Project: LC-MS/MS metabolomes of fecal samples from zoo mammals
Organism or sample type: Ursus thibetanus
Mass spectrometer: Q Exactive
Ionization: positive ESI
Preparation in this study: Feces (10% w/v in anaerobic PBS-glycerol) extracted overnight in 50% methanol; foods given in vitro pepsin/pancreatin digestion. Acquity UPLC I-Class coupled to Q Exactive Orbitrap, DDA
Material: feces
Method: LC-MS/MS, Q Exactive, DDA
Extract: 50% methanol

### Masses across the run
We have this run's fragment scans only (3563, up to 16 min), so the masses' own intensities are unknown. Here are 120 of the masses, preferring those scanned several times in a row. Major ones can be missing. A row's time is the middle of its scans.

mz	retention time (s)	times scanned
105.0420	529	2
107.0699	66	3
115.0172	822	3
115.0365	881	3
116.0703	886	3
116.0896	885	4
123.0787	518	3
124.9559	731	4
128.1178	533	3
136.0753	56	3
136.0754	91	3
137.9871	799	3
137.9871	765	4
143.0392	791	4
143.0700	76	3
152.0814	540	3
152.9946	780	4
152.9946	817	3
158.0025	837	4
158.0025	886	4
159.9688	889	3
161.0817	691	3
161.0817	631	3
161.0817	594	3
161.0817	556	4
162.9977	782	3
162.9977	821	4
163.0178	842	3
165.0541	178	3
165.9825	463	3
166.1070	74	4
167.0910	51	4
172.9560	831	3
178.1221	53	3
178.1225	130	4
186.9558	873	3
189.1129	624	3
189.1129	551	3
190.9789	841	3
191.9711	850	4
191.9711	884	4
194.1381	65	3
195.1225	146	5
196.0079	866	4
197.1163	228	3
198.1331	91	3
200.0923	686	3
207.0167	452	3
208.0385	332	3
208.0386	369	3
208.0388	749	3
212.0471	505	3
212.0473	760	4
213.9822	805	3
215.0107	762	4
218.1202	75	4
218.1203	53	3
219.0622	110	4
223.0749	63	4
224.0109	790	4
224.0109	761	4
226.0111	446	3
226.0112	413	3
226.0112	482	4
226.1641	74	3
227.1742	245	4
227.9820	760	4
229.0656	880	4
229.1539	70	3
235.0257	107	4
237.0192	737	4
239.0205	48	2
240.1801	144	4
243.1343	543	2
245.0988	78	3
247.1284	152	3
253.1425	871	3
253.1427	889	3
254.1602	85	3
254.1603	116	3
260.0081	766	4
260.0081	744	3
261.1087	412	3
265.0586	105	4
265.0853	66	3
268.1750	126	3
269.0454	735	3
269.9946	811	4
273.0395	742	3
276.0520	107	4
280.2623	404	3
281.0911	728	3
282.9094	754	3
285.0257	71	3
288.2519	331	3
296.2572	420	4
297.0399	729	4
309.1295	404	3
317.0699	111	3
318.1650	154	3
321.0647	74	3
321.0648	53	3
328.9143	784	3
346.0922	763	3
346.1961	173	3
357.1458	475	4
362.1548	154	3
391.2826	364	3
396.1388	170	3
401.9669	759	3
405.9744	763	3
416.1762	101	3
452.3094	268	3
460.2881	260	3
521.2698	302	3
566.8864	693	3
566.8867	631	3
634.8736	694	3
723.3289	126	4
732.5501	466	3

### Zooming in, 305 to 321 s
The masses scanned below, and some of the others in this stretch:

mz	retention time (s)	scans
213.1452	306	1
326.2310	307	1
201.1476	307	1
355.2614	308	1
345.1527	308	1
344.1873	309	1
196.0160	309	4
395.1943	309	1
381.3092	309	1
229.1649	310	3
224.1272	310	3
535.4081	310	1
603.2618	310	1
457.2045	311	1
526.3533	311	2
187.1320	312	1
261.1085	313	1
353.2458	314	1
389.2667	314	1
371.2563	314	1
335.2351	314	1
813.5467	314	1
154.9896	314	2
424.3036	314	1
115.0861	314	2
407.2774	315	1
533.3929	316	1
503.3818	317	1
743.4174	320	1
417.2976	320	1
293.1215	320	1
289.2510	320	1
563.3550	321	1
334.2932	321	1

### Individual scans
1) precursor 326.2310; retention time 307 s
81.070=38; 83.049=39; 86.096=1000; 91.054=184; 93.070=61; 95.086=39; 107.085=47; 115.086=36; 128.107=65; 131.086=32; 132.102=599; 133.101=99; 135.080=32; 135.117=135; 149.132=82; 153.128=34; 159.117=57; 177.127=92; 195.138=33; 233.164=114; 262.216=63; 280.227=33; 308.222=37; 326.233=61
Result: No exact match. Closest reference: 3-hydroxylauroyl leucine, CCCCCCCCCC(O)CC(=O)NC(CC(C)C)C(=O)O ([M+H]+ 330.2639), shifted by -4.0313 (-H4). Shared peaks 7, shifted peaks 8. So [M+H]+ of C18H31NO4. Suggests four fewer hydrogens (two more double bonds or rings). Treat the relationship as a lead only.
Peak formulas, by exact mass: 81.070 = C6H9+; 86.096 = C5H12N+; 91.054 = C7H7+; 93.070 = C7H9+; 95.086 = C7H11+; 107.085 = C8H11+; 132.102 = C6H14NO2+; 159.117 = C12H15+; 177.127 = C12H17O+; 262.216 = C17H28NO+ (loss of CH2O2 + H2O); 280.227 = C17H30NO2+ (loss of CH2O2); 308.222 = C18H30NO3+ (loss of H2O); 326.233 = C18H32NO4+ precursor

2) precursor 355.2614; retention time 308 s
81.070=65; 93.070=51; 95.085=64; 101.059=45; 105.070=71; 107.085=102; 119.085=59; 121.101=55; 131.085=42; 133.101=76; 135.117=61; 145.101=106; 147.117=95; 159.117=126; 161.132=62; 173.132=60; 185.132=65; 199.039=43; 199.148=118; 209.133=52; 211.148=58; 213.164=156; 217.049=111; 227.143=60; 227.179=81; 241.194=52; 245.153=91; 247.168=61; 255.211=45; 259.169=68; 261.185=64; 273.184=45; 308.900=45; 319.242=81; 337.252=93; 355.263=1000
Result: Composition C24H35O2+; not identified further. Confidence 1.00. Class: Steroids and steroid derivatives.
Peak formulas, by exact mass: 81.070 = C6H9+; 93.070 = C7H9+; 95.085 = C7H11+; 101.059 = C5H9O2+; 105.070 = C8H9+; 107.085 = C8H11+; 119.085 = C9H11+; 121.101 = C9H13+; 131.085 = C10H11+; 133.101 = C10H13+; 135.117 = C10H15+; 145.101 = C11H13+; 147.117 = C11H15+; 159.117 = C12H15+; 161.132 = C12H17+; 173.132 = C13H17+; 185.132 = C14H17+; 199.148 = C15H19+; 209.133 = C16H17+; 211.148 = C16H19+; 213.164 = C16H21+; 227.143 = C16H19O+; 227.179 = C17H23+; 241.194 = C18H25+; 245.153 = C16H21O2+; 247.168 = C16H23O2+; 255.211 = C19H27+; 259.169 = C17H23O2+ (loss of C7H12); 261.185 = C17H25O2+ (loss of C7H10); 273.184 = C18H25O2+ (loss of C6H10); 319.242 = C24H31+ (loss of 2 H2O); 337.252 = C24H33O+ (loss of H2O); 355.263 = C24H35O2+ precursor

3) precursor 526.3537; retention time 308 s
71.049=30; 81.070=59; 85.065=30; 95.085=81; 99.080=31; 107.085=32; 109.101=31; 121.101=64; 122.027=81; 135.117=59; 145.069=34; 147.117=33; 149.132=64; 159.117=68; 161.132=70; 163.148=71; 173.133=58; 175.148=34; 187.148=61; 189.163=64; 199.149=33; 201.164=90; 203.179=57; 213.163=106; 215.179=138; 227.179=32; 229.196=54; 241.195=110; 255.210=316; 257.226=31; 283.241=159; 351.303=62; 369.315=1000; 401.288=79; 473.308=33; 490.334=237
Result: Likely formula C29H51NO5S ([M+H]+, ion C29H52NO5S+). Confidence 0.90.
Peak formulas, by exact mass: 81.070 = C6H9+; 95.085 = C7H11+; 121.101 = C9H13+; 122.027 = C3H8NO2S+; 135.117 = C10H15+; 149.132 = C11H17+; 159.117 = C12H15+; 161.132 = C12H17+; 163.148 = C12H19+; 173.133 = C13H17+; 187.148 = C14H19+; 189.163 = C14H21+; 201.164 = C15H21+; 203.179 = C15H23+; 213.163 = C16H21+; 215.179 = C16H23+; 229.196 = C17H25+; 241.195 = C18H25+; 255.210 = C19H27+; 283.241 = C21H31+; 351.303 = C26H39+; 369.315 = C26H41O+; 401.288 = C26H41OS+; 490.334 = C29H48NO3S+ (loss of 2 H2O)

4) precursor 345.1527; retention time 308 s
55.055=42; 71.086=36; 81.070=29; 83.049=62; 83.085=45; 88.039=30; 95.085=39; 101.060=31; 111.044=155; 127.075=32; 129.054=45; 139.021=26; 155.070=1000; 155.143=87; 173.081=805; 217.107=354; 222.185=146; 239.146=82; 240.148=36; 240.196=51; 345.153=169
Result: Composition C16H25O8+; not identified further. Confidence 0.99.
Peak formulas, by exact mass: 55.055 = C4H7+; 83.049 = C5H7O+; 83.085 = C6H11+; 111.044 = C6H7O2+; 129.054 = C6H9O3+; 155.070 = C8H11O3+; 155.143 = C10H19O+; 173.081 = C8H13O4+; 217.107 = C10H17O5+; 345.153 = C16H25O8+ precursor

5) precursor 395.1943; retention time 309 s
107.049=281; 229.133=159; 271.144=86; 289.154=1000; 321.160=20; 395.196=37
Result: Likely formula C23H26N2O4 ([M+H]+, ion C23H27N2O4+). Confidence 0.97.
Peak formulas, by exact mass: 107.049 = C7H7O+; 229.133 = C14H17N2O+; 271.144 = C16H19N2O2+; 289.154 = C16H21N2O3+; 395.196 = C23H27N2O4+ precursor

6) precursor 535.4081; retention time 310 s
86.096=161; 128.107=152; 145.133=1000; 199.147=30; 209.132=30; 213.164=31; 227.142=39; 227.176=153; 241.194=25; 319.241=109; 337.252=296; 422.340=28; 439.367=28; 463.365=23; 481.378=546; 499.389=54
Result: Likely formula C31H54N2O5 ([M+H]+, ion C31H55N2O5+). Confidence 0.84.
Peak formulas, by exact mass: 86.096 = C5H12N+; 128.107 = C7H14NO+; 145.133 = C7H17N2O+; 227.176 = C12H23N2O2+; 481.378 = C31H49N2O2+ (loss of 3 H2O); 499.389 = C31H51N2O3+ (loss of 2 H2O)
Chance of each structure for C31H54N2O5 [M+H]+: N-acetyl-cadaverine-CA, CC(=O)NCCCCCNC(=O)CCC(C)C1CCC2C3C(O)CC4CC(O)CCC4(C)C3CC(O)C12C (in silico): 10%; not listed: 90%

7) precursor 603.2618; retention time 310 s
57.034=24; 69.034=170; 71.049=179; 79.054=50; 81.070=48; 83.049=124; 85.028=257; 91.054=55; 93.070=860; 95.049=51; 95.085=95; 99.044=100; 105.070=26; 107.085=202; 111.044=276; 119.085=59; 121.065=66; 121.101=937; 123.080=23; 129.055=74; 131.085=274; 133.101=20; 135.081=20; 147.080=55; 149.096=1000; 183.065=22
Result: Composition C28H43O14+; not identified further. Confidence 0.95.
Peak formulas, by exact mass: 69.034 = C4H5O+; 71.049 = C4H7O+; 79.054 = C6H7+; 81.070 = C6H9+; 83.049 = C5H7O+; 85.028 = C4H5O2+; 91.054 = C7H7+; 93.070 = C7H9+; 95.049 = C6H7O+; 95.085 = C7H11+; 99.044 = C5H7O2+; 107.085 = C8H11+; 111.044 = C6H7O2+; 119.085 = C9H11+; 121.065 = C8H9O+; 121.101 = C9H13+; 129.055 = C6H9O3+; 131.085 = C10H11+; 147.080 = C10H11O+; 149.096 = C10H13O+

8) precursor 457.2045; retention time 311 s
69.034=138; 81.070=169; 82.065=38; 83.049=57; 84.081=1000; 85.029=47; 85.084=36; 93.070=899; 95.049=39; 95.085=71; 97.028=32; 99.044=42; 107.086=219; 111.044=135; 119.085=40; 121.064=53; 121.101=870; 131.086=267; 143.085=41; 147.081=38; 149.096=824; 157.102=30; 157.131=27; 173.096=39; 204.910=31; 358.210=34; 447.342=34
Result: Small ions: 149.096 C10H13O+, 131.086 C10H11+, 121.101 C9H13+, 121.064 C8H9O+, 111.044 C6H7O2+, 107.086 C8H11+, 95.085 C7H11+, 93.070 C7H9+, 84.081 C5H10N+, 83.049 C5H7O+, 81.070 C6H9+, 69.034 C4H5O+. Commonly read as 84.081 (lysine or pipecolate immonium), though other structures fit.

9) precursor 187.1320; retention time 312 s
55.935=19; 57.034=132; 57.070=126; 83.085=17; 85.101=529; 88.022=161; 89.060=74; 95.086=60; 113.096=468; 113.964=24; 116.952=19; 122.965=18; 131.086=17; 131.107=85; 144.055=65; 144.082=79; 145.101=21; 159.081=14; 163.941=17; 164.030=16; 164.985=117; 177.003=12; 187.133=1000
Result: Composition C10H19O3+; not identified further. Confidence 1.00.
Peak formulas, by exact mass: 57.034 = C3H5O+; 57.070 = C4H9+; 85.101 = C6H13+; 89.060 = C4H9O2+ (loss of C6H10O); 95.086 = C7H11+ (loss of C3H8O3); 113.096 = C7H13O+ (loss of C3H6O2); 131.107 = C7H15O2+ (loss of C3H4O); 187.133 = C10H19O3+ precursor

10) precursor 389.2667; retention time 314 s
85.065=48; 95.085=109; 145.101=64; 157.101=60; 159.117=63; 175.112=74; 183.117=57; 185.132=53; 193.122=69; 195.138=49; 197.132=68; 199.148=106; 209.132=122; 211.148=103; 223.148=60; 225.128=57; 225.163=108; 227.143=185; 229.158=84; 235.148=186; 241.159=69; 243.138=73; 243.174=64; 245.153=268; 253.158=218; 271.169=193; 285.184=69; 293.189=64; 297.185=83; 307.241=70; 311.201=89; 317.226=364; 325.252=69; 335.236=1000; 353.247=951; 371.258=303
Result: Composition C24H37O4+; not identified further. Confidence 1.00. Class: Steroids and steroid derivatives.
Peak formulas, by exact mass: 85.065 = C5H9O+; 95.085 = C7H11+; 145.101 = C11H13+; 157.101 = C12H13+; 159.117 = C12H15+; 175.112 = C12H15O+; 183.117 = C14H15+; 185.132 = C14H17+; 193.122 = C12H17O2+; 195.138 = C12H19O2+; 197.132 = C15H17+; 199.148 = C15H19+; 209.132 = C16H17+; 211.148 = C16H19+; 225.163 = C17H21+; 227.143 = C16H19O+; 229.158 = C16H21O+; 241.159 = C17H21O+; 243.138 = C16H19O2+; 243.174 = C17H23O+; 245.153 = C16H21O2+; 271.169 = C18H23O2+; 285.184 = C19H25O2+; 293.189 = C21H25O+; 307.241 = C23H31+; 311.201 = C21H27O2+; 317.226 = C24H29+; 325.252 = C23H33O+ (loss of CH2O2 + H2O); 335.236 = C24H31O+ (loss of 3 H2O); 353.247 = C24H33O2+ (loss of 2 H2O); 371.258 = C24H35O3+ (loss of H2O)

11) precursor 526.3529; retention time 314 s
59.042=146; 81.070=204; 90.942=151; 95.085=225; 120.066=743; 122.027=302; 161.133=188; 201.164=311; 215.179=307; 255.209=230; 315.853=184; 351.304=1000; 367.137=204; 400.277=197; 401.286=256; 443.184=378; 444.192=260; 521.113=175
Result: Likely formula C29H51NO5S ([M+H]+, ion C29H52NO5S+). Confidence 0.87. Class: Steroids and steroid derivatives. A better scan would help confirm this.
Peak formulas, by exact mass: 81.070 = C6H9+; 95.085 = C7H11+; 120.066 = C4H10NO3+; 122.027 = C3H8NO2S+; 161.133 = C12H17+; 201.164 = C15H21+; 215.179 = C16H23+; 351.304 = C26H39+; 401.286 = C26H41OS+

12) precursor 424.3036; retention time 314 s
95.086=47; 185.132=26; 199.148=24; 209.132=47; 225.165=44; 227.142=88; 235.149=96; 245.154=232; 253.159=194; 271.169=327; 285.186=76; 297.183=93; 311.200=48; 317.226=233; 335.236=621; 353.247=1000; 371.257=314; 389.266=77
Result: [M+NH4]+ of C24H38O5; best candidate, uncertain: 7-Ketodeoxycholic acid, CC(CCC(=O)O)C1CCC2C3C(=O)CC4CC(O)CCC4(C)C3CC(O)C12C. Confidence 0.66. Class: Steroids and steroid derivatives.
Peak formulas, by exact mass: 95.086 = C7H11+; 209.132 = C16H17+; 225.165 = C17H21+; 227.142 = C16H19O+; 311.200 = C21H27O2+; 335.236 = C24H31O+; 353.247 = C24H33O2+; 371.257 = C24H35O3+ (loss of 2 H2O + NH3)
Chance of each structure for C24H38O5 [M+NH4]+: 7-Ketodeoxycholic acid, CC(CCC(=O)O)C1CCC2C3C(=O)CC4CC(O)CCC4(C)C3CC(O)C12C: 66%; not listed: 34%

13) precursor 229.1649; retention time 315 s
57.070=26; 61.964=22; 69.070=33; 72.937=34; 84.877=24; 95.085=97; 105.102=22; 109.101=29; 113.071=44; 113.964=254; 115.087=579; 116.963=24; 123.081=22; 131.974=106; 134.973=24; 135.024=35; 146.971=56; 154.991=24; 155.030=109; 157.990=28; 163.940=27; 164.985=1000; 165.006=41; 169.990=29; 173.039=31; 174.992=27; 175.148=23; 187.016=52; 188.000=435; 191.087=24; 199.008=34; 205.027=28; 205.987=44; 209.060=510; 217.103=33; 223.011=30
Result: Composition C10H21N4O2+; not identified further. A better scan would help confirm this. Some main peaks are unassigned, so the spectrum may be mixed.

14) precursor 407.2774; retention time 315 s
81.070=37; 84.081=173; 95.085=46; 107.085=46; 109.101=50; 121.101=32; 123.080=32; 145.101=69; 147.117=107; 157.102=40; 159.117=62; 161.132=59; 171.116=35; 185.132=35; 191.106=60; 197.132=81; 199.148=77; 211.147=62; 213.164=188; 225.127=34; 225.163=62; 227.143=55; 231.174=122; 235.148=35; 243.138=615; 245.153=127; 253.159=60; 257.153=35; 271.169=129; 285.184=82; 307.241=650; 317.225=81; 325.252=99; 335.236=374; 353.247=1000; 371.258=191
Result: Putatively 3-alpha-7-beta-12-keto (C24H38O5, [M+H]+): CC(CCC(=O)O)C1CCC2C3C(O)CC4CC(O)CCC4(C)C3CC(=O)C12C. Compound class: Lipids and lipid-like molecules / Steroids and steroid derivatives.
Peak formulas, by exact mass: 81.070 = C6H9+; 95.085 = C7H11+; 107.085 = C8H11+; 109.101 = C8H13+; 121.101 = C9H13+; 145.101 = C11H13+; 147.117 = C11H15+; 157.102 = C12H13+; 159.117 = C12H15+; 161.132 = C12H17+; 171.116 = C13H15+; 185.132 = C14H17+; 191.106 = C12H15O2+; 197.132 = C15H17+; 199.148 = C15H19+; 211.147 = C16H19+; 213.164 = C16H21+; 231.174 = C16H23O+; 245.153 = C16H21O2+; 307.241 = C23H31+; 317.225 = C24H29+; 325.252 = C23H33O+; 335.236 = C24H31O+; 353.247 = C24H33O2+ (loss of 3 H2O); 371.258 = C24H35O3+ (loss of 2 H2O)

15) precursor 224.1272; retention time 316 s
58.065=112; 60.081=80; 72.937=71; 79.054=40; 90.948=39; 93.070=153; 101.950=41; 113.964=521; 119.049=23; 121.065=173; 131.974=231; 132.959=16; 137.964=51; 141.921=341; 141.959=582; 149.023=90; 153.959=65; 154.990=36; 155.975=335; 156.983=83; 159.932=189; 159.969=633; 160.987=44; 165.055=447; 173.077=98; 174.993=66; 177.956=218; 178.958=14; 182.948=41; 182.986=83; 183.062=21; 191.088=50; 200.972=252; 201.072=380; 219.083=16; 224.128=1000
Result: Tentative composition C12H18NO3+. The call may need more than this one scan. Some main peaks are unassigned, so the spectrum may be mixed.

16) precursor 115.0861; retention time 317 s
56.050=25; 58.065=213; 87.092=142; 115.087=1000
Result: [M+H]+ of C5H10N2O; best candidate, uncertain: 1,3-Dimethyl-2-imidazolidinone, CN1CCN(C)C1=O. Confidence 0.68.
Peak formulas, by exact mass: 56.050 = C3H6N+ (loss of C2H5NO); 58.065 = C3H8N+ (loss of C2H3NO); 87.092 = C4H11N2+ (loss of CO); 115.087 = C5H11N2O+ precursor
Chance of each structure for C5H10N2O [M+H]+: 1,3-Dimethyl-2-imidazolidinone, CN1CCN(C)C1=O: 68%; 1-methylpiperazin-2-one, CN1CCNCC1=O: 7%; not listed: 25%

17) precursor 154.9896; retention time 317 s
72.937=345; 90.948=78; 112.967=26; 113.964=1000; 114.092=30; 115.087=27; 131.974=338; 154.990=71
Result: Likely inorganic or metal-containing ion. Confidence 0.80.

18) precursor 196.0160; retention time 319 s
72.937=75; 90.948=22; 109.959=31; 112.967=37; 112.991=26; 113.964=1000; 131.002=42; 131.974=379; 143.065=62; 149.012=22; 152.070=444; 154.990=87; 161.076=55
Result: Probably not a sample metabolite as such: iron adduct ion, FeC6H10N3O+. Confidence 0.86.

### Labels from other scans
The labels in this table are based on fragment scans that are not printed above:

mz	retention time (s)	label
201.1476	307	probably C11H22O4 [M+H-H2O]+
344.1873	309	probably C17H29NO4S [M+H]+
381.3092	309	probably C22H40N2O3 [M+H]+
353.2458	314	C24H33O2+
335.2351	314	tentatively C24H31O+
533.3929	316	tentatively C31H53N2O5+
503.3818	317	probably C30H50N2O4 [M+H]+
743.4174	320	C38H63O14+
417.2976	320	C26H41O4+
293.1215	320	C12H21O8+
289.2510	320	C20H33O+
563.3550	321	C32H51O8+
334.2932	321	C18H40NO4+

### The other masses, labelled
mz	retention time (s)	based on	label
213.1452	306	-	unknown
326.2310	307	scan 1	probably C18H31NO4 [M+H]+
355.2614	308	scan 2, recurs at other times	C24H35O2+ (perhaps background, or a peak's tail)
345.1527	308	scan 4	C16H25O8+
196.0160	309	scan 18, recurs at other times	probably an iron adduct ion (perhaps background, or a peak's tail)
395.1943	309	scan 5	probably C23H26N2O4 [M+H]+
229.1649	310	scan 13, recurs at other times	probably C10H21N4O2+ (the spectrum may be mixed) (perhaps background, or a peak's tail)
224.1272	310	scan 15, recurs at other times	tentatively C12H18NO3+ (the spectrum may be mixed) (perhaps background, or a peak's tail)
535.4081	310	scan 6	probably C31H54N2O5 [M+H]+
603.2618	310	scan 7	C28H43O14+
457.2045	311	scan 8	unknown
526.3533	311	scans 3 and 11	probably C29H51NO5S [M+H]+
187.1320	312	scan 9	C10H19O3+
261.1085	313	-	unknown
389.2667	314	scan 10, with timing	probably [M+H-H2O]+ of the molecule that gives 407.2774 (putatively 3-alpha-7-beta-12-keto)
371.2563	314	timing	probably [M+H-2H2O]+ of the molecule that gives 407.2774 (putatively 3-alpha-7-beta-12-keto)
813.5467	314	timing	probably [2M+H]+ of the molecule that gives 407.2774 (putatively 3-alpha-7-beta-12-keto)
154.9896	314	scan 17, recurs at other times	probably an inorganic or metal-containing ion (perhaps background, or a peak's tail)
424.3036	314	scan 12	tentatively 7-Ketodeoxycholic acid, C24H38O5 [M+NH4]+
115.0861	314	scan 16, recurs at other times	tentatively 1,3-Dimethyl-2-imidazolidinone, C5H10N2O [M+H]+ (perhaps background, or a peak's tail)
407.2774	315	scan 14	putatively 3-alpha-7-beta-12-keto, C24H38O5 [M+H]+

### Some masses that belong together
- At 315 s, 4 masses probably come from one molecule, putatively 3-alpha-7-beta-12-keto (C24H38O5): 407.2774 [M+H]+, 389.2667 [M+H-H2O]+, 371.2563 [M+H-2H2O]+ and 813.5467 [2M+H]+.